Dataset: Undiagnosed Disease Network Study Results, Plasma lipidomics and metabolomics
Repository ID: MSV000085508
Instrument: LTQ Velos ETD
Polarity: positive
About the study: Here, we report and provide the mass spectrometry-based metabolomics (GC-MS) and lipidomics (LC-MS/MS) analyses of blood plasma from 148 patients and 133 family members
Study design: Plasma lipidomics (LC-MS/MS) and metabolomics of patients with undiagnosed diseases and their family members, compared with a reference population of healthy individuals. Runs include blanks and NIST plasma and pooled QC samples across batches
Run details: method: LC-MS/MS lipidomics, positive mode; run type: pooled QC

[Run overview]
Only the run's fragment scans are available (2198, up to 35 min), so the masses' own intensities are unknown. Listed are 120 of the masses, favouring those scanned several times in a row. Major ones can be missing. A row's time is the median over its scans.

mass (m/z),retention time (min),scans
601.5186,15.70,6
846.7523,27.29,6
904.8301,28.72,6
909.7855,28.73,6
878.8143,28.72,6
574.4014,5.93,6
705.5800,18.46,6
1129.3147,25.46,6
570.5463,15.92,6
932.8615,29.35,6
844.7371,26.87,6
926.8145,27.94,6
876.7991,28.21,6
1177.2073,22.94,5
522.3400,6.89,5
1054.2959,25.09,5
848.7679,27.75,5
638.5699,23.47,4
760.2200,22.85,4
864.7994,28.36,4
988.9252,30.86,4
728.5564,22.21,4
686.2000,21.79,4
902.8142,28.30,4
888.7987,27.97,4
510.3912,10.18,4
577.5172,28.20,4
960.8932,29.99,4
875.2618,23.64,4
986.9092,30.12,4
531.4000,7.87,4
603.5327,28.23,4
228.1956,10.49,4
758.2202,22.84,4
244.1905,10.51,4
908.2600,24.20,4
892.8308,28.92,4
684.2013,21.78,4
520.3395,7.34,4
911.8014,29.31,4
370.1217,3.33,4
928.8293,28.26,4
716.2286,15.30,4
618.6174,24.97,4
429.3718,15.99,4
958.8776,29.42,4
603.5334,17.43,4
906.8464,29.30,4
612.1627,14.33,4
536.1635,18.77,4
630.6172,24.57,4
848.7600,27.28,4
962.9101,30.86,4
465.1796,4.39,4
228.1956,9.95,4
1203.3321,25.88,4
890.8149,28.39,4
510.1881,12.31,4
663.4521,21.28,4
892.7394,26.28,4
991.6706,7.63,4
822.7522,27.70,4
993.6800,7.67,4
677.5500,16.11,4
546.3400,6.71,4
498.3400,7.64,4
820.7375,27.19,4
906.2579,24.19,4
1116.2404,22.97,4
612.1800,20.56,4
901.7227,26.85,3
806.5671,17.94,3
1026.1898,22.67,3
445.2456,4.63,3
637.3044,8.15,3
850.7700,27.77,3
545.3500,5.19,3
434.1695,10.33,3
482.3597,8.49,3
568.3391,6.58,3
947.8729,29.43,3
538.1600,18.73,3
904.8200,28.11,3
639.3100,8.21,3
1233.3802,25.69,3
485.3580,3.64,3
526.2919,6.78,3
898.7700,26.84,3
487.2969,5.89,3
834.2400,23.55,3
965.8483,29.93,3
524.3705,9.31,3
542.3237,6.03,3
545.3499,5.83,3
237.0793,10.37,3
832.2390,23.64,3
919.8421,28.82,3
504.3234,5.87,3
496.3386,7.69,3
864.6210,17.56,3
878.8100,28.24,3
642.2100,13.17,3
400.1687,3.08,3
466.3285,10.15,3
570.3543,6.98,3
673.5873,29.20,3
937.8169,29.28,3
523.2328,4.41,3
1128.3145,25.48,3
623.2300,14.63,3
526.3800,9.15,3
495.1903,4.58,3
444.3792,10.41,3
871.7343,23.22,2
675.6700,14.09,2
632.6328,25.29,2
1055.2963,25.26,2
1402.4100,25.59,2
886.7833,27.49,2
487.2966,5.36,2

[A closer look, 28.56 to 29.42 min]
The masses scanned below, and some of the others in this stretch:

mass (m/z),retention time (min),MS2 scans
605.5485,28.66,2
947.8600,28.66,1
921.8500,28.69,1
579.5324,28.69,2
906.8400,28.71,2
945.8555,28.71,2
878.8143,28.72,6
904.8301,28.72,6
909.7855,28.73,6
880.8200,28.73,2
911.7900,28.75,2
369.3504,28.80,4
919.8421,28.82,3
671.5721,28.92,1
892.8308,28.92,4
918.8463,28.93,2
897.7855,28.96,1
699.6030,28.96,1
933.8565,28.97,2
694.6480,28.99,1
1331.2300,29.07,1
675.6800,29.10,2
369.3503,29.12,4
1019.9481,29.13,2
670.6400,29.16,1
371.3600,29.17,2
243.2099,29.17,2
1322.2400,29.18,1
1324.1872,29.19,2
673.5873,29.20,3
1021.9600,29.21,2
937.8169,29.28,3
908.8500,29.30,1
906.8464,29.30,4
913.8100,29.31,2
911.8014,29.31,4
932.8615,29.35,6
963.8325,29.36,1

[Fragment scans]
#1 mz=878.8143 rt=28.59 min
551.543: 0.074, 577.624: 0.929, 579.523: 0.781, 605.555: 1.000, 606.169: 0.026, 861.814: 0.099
Ion formula C55H108NO6+; adduct and structure open. This scan alone may not settle the call.

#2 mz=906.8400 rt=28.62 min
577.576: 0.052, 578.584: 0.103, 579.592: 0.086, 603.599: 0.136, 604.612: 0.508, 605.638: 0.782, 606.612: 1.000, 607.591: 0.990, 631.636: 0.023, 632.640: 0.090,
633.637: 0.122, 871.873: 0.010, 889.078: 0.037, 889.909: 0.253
Ion formula probably C57H110NO6+. The selected precursor is its M+2 isotope peak.

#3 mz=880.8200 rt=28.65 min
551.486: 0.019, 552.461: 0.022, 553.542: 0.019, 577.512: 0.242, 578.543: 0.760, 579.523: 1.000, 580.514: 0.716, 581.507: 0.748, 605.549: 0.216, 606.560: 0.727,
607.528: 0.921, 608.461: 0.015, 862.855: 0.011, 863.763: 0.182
Ion formula probably C55H108NO6+. The selected precursor is its M+2 isotope peak. Confidence 0.55.

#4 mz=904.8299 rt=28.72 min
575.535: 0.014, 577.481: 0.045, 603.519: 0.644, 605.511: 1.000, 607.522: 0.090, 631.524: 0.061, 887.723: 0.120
Likely formula C57H106O6 ([M+NH4]+, ion C57H110NO6+). This scan alone may not settle the call. Confidence 0.74.
Fragment ions: 577.481 = C36H65O5+ | 605.511 = C38H69O5+

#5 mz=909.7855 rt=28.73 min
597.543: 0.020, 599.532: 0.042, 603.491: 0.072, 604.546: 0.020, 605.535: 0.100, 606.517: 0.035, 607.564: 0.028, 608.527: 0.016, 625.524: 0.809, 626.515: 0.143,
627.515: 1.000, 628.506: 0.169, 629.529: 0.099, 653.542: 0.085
Appears at about the same time as scan 4, and the two masses fit one molecule, C57H106O6, as [M+NH4]+ there and [M+Na]+ here. The ion is then C57H106NaO6+.

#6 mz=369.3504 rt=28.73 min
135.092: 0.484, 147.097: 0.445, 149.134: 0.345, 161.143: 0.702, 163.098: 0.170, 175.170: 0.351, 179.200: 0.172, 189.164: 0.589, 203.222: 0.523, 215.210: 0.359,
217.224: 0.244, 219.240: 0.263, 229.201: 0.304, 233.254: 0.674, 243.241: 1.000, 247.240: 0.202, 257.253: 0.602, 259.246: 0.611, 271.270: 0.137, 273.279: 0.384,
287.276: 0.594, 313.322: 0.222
Ion formula C27H45+; adduct and structure open. This scan alone may not settle the call. Some main peaks are unassigned, so the spectrum may be mixed.

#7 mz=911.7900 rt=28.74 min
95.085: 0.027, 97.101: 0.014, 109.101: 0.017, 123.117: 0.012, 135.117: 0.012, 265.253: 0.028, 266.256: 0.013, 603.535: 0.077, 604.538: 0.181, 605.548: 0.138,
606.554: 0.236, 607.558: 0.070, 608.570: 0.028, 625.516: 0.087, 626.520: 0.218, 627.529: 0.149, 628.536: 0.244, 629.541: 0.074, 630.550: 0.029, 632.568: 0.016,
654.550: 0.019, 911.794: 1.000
Ion formula probably C57H106NaO6+. The selected precursor is its M+2 isotope peak.

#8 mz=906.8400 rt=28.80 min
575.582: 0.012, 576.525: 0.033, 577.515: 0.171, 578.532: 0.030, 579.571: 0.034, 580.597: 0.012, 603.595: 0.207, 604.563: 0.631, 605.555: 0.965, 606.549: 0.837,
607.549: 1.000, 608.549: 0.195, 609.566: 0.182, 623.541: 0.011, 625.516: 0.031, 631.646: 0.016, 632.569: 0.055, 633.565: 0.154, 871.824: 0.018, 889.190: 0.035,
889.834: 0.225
Ion formula probably C57H110NO6+. The selected precursor is its M+2 isotope peak.

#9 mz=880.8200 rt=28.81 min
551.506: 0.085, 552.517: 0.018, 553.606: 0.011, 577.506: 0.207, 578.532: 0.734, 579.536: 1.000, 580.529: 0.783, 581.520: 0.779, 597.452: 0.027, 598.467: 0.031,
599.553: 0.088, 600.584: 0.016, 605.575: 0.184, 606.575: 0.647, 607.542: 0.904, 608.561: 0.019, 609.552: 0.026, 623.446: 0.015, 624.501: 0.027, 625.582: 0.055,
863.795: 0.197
Ion formula probably C55H108NO6+. The selected precursor is its M+2 isotope peak.

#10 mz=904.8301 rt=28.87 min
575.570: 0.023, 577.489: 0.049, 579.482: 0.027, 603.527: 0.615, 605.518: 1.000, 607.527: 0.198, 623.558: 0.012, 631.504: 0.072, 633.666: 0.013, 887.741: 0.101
Ion formula probably C57H110NO6+. This scan alone may not settle the call.

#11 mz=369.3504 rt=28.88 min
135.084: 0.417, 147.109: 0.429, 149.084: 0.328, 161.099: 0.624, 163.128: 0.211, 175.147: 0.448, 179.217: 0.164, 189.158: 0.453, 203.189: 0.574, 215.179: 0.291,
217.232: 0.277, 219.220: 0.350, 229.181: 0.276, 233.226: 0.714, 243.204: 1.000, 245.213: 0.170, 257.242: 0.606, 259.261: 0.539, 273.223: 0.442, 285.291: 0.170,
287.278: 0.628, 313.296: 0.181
Ion formula probably C27H45+. This scan alone may not settle the call. Some main peaks are unassigned, so the spectrum may be mixed.

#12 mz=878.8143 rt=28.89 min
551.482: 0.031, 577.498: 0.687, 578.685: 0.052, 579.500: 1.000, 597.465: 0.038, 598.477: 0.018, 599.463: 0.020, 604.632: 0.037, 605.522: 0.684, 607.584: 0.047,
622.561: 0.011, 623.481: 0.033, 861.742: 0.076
Ion formula probably C55H108NO6+.

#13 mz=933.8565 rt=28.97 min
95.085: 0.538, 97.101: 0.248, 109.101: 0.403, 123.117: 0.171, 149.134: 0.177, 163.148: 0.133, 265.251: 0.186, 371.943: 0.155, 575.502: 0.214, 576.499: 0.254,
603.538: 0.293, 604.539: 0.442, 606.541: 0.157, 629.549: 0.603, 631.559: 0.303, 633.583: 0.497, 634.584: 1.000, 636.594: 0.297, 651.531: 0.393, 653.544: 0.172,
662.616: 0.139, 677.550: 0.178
Ion formula probably C58H113N2O6+. This scan alone may not settle the call. Confidence 0.74.
Fragment ions: 95.085 = C7H11+ | 97.101 = C7H13+ | 109.101 = C8H13+ | 123.117 = C9H15+ | 163.148 = C12H19+ | 575.502 = C37H67O4+ | 576.499 = C36H66NO4+ | 631.559 = C36H75N2O6+ | 633.583 = C41H77O4+ | 636.594 = C40H78NO4+ | 651.531 = C38H71N2O6+ | 653.544 = C38H73N2O6+

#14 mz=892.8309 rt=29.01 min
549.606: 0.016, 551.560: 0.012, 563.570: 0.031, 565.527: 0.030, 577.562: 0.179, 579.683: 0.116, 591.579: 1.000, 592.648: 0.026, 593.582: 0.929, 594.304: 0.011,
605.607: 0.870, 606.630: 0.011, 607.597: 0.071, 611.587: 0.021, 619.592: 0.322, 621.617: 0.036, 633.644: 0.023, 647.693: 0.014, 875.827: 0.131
Ion formula probably C56H110NO6+. This scan alone may not settle the call.

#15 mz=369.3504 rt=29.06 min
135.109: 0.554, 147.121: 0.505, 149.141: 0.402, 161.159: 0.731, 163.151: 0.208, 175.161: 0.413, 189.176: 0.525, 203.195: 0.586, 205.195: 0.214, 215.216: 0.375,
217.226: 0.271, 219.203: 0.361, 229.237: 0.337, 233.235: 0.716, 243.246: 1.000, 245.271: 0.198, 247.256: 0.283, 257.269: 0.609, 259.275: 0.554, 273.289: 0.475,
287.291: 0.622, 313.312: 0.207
Ion formula probably C27H45+. This scan alone may not settle the call. Some main peaks are unassigned, so the spectrum may be mixed.

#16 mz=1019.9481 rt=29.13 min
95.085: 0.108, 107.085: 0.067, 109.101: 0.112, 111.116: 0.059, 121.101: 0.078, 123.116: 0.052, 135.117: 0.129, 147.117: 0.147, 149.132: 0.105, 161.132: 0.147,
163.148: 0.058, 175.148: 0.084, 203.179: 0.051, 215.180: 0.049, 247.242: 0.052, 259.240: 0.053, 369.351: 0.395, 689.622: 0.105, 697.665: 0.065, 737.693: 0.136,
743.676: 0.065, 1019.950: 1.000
Likely formula C72H122O2 ([M+H]+, ion C72H123O2+). This scan alone may not settle the call. Confidence 0.71.
Structure candidates for C72H122O2 [M+H]+, most likely first: CC(C)CCCC(C)C1CCC2C3CC=C4CC(CCCCCCCCC=CCCCCCCCC(=O)OC5CCC6(C)C(=CCC7C6CCC6(C)C(C(C)CCCC(C)C)CCC76)C5)CCC4(C)C3CCC12C, p=25% | not listed, p=75%
Fragment ions: 95.085 = C7H11+ | 107.085 = C8H11+ | 109.101 = C8H13+ | 111.116 = C8H15+ | 121.101 = C9H13+ | 123.116 = C9H15+ | 135.117 = C10H15+ | 147.117 = C11H15+ | 149.132 = C11H17+ | 161.132 = C12H17+ | 163.148 = C12H19+ | 175.148 = C13H19+ | 203.179 = C15H23+ | 215.180 = C16H23+ | 247.242 = C18H31+ | 369.351 = C27H45+ | 689.622 = C48H81O2+ | 697.665 = C51H85+ | 737.693 = C54H89+ | 1019.950 = precursor

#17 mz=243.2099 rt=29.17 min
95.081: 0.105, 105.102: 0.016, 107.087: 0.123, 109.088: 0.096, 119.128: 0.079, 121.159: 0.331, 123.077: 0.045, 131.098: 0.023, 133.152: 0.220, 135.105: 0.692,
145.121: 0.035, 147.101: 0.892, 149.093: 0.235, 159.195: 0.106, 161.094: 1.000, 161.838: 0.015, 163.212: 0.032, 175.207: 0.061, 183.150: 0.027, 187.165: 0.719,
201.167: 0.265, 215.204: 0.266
Ion formula C18H27+; adduct and structure open. This scan alone may not settle the call. Some main peaks are unassigned, so the spectrum may be mixed.

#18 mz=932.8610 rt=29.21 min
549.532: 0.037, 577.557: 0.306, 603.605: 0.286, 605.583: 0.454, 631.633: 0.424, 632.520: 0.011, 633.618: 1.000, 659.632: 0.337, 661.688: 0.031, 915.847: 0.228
Ion formula probably C59H114NO6+. Confidence 0.66.
Fragment ions: 577.557 = C38H73O3+ | 603.605 = C41H79O2+ | 633.618 = C42H81O3+ | 659.632 = C44H83O3+

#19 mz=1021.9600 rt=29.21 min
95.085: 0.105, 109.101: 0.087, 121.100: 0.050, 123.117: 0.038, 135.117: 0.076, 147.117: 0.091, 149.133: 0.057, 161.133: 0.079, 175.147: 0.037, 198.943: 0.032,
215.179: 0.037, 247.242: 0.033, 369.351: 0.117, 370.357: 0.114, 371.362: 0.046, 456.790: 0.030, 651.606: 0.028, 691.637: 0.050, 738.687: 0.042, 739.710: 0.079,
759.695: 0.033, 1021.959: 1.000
By mass alone: 161.133 C12H17+, 149.133 C11H17+, 147.117 C11H15+, 135.117 C10H15+, 123.117 C9H15+, 109.101 C8H13+, 95.085 C7H11+.

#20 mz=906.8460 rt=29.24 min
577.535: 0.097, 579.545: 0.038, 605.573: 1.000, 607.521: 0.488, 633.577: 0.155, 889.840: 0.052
Ion formula probably C57H112NO6+. Confidence 0.80.

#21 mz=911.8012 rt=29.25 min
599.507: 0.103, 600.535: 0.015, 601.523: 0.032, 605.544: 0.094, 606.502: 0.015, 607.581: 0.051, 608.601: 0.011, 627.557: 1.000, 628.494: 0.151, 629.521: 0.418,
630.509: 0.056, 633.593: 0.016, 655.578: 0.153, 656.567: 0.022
Likely formula C57H108O6 ([M+Na]+, ion C57H108NaO6+). This scan alone may not settle the call. Confidence 0.81.
Fragment ions: 627.557 = C38H75O6+

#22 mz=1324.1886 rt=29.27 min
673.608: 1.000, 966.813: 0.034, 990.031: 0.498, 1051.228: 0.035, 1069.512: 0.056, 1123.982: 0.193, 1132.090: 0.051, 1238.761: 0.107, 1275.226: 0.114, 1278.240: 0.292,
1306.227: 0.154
Ion formula probably C90H156NaO4+. This ion alone may not settle the call.

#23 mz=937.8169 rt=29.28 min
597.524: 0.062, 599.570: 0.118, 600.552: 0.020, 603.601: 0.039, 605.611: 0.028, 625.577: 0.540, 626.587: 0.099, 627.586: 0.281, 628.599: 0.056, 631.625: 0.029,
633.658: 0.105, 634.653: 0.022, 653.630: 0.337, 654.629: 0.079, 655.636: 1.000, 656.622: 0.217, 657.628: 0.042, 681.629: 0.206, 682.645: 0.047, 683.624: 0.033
Likely formula C59H110O6 ([M+Na]+, ion C59H110NaO6+). This scan alone may not settle the call. Confidence 0.87.
Fragment ions: 597.524 = C40H69O3+ | 625.577 = C39H77O5+

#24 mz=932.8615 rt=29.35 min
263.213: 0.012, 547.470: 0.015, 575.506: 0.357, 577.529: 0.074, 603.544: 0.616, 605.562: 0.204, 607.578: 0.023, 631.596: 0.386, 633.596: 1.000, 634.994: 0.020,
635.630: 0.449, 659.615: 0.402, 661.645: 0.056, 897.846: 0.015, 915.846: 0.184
Elutes with scan 23, and together they fit one molecule, C59H110O6, as [M+Na]+ there and [M+NH4]+ here. That would make the ion C59H114NO6+.

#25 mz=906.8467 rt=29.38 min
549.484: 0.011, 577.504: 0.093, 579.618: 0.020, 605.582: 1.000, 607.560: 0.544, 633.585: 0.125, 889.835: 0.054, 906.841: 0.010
Elutes with scan 21, and the two masses fit one molecule, C57H108O6, as [M+Na]+ there and [M+NH4]+ here. So this ion is probably C57H112NO6+.

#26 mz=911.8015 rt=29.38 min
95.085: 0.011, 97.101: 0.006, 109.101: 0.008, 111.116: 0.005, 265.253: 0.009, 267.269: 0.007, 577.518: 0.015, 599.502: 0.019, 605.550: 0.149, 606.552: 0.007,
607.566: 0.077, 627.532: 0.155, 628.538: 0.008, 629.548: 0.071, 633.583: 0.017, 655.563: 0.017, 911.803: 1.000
Likely formula C57H108O6 ([M+Na]+, ion C57H108NaO6+). Confidence 0.87. Class: Glycerolipids.
Fragment ions: 95.085 = C7H11+ | 109.101 = C8H13+ | 265.253 = C18H33O+ | 267.269 = C18H35O+ | 599.502 = C37H68NaO4+ | 607.566 = C39H75O4+ | 627.532 = C39H72NaO4+ | 633.583 = C41H77O4+ | 655.563 = C41H76NaO4+ | 911.803 = precursor

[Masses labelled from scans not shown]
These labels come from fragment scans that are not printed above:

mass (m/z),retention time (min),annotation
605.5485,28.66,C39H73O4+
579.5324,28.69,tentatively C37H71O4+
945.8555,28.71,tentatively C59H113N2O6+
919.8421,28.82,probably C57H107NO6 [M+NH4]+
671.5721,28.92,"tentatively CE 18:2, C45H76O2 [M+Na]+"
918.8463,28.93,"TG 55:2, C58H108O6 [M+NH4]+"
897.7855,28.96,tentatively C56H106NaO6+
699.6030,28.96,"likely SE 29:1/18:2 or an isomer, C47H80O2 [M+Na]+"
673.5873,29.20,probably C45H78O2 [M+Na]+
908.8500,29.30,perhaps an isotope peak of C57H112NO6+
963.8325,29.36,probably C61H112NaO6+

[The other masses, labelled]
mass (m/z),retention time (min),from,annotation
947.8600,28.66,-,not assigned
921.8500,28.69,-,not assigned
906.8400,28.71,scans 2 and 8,perhaps an isotope peak of C57H110NO6+
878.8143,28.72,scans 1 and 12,probably C55H108NO6+
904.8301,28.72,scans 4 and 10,probably C57H106O6 [M+NH4]+
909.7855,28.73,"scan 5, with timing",probably [M+Na]+ of the molecule that gives 904.8301 (C57H106O6)
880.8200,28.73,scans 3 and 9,perhaps an isotope peak of C55H108NO6+
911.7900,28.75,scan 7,perhaps an isotope peak of C57H106NaO6+
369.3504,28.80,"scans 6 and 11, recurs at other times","probably C27H45+ (the spectrum may be mixed) (perhaps background, or a peak's tail)"
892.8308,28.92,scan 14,tentatively C56H110NO6+
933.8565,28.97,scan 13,tentatively C58H113N2O6+
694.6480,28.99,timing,probably [M+NH4]+ of the molecule that gives 699.6030 (likely SE 29:1/18:2 or an isomer)
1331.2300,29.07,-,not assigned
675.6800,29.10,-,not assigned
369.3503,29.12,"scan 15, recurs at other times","tentatively C27H45+ (the spectrum may be mixed) (perhaps background, or a peak's tail)"
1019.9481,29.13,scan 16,probably C72H122O2 [M+H]+
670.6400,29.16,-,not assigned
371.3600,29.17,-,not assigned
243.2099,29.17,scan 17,probably C18H27+ (the spectrum may be mixed)
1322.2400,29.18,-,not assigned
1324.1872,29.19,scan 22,tentatively C90H156NaO4+
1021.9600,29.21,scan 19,not assigned
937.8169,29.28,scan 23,probably C59H110O6 [M+Na]+
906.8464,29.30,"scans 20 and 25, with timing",probably [M+NH4]+ of the molecule that gives 911.8014 (C57H108O6)
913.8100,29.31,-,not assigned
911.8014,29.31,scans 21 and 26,probably C57H108O6 [M+Na]+
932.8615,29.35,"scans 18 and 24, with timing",probably [M+NH4]+ of the molecule that gives 937.8169 (C59H110O6)

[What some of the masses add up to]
- At 28.72 min, 2 masses probably come from one molecule, C57H106O6: 904.8301 [M+NH4]+ and 909.7855 [M+Na]+.
- At 28.96 min, 2 masses probably come from one molecule, likely SE 29:1/18:2 or an isomer (C47H80O2): 699.6030 [M+Na]+ and 694.6480 [M+NH4]+.
- At 29.28 min, 2 masses probably come from one molecule, C59H110O6: 937.8169 [M+Na]+ and 932.8615 [M+NH4]+.
- At 29.31 min, 2 masses probably come from one molecule, C57H108O6: 911.8014 [M+Na]+ and 906.8464 [M+NH4]+.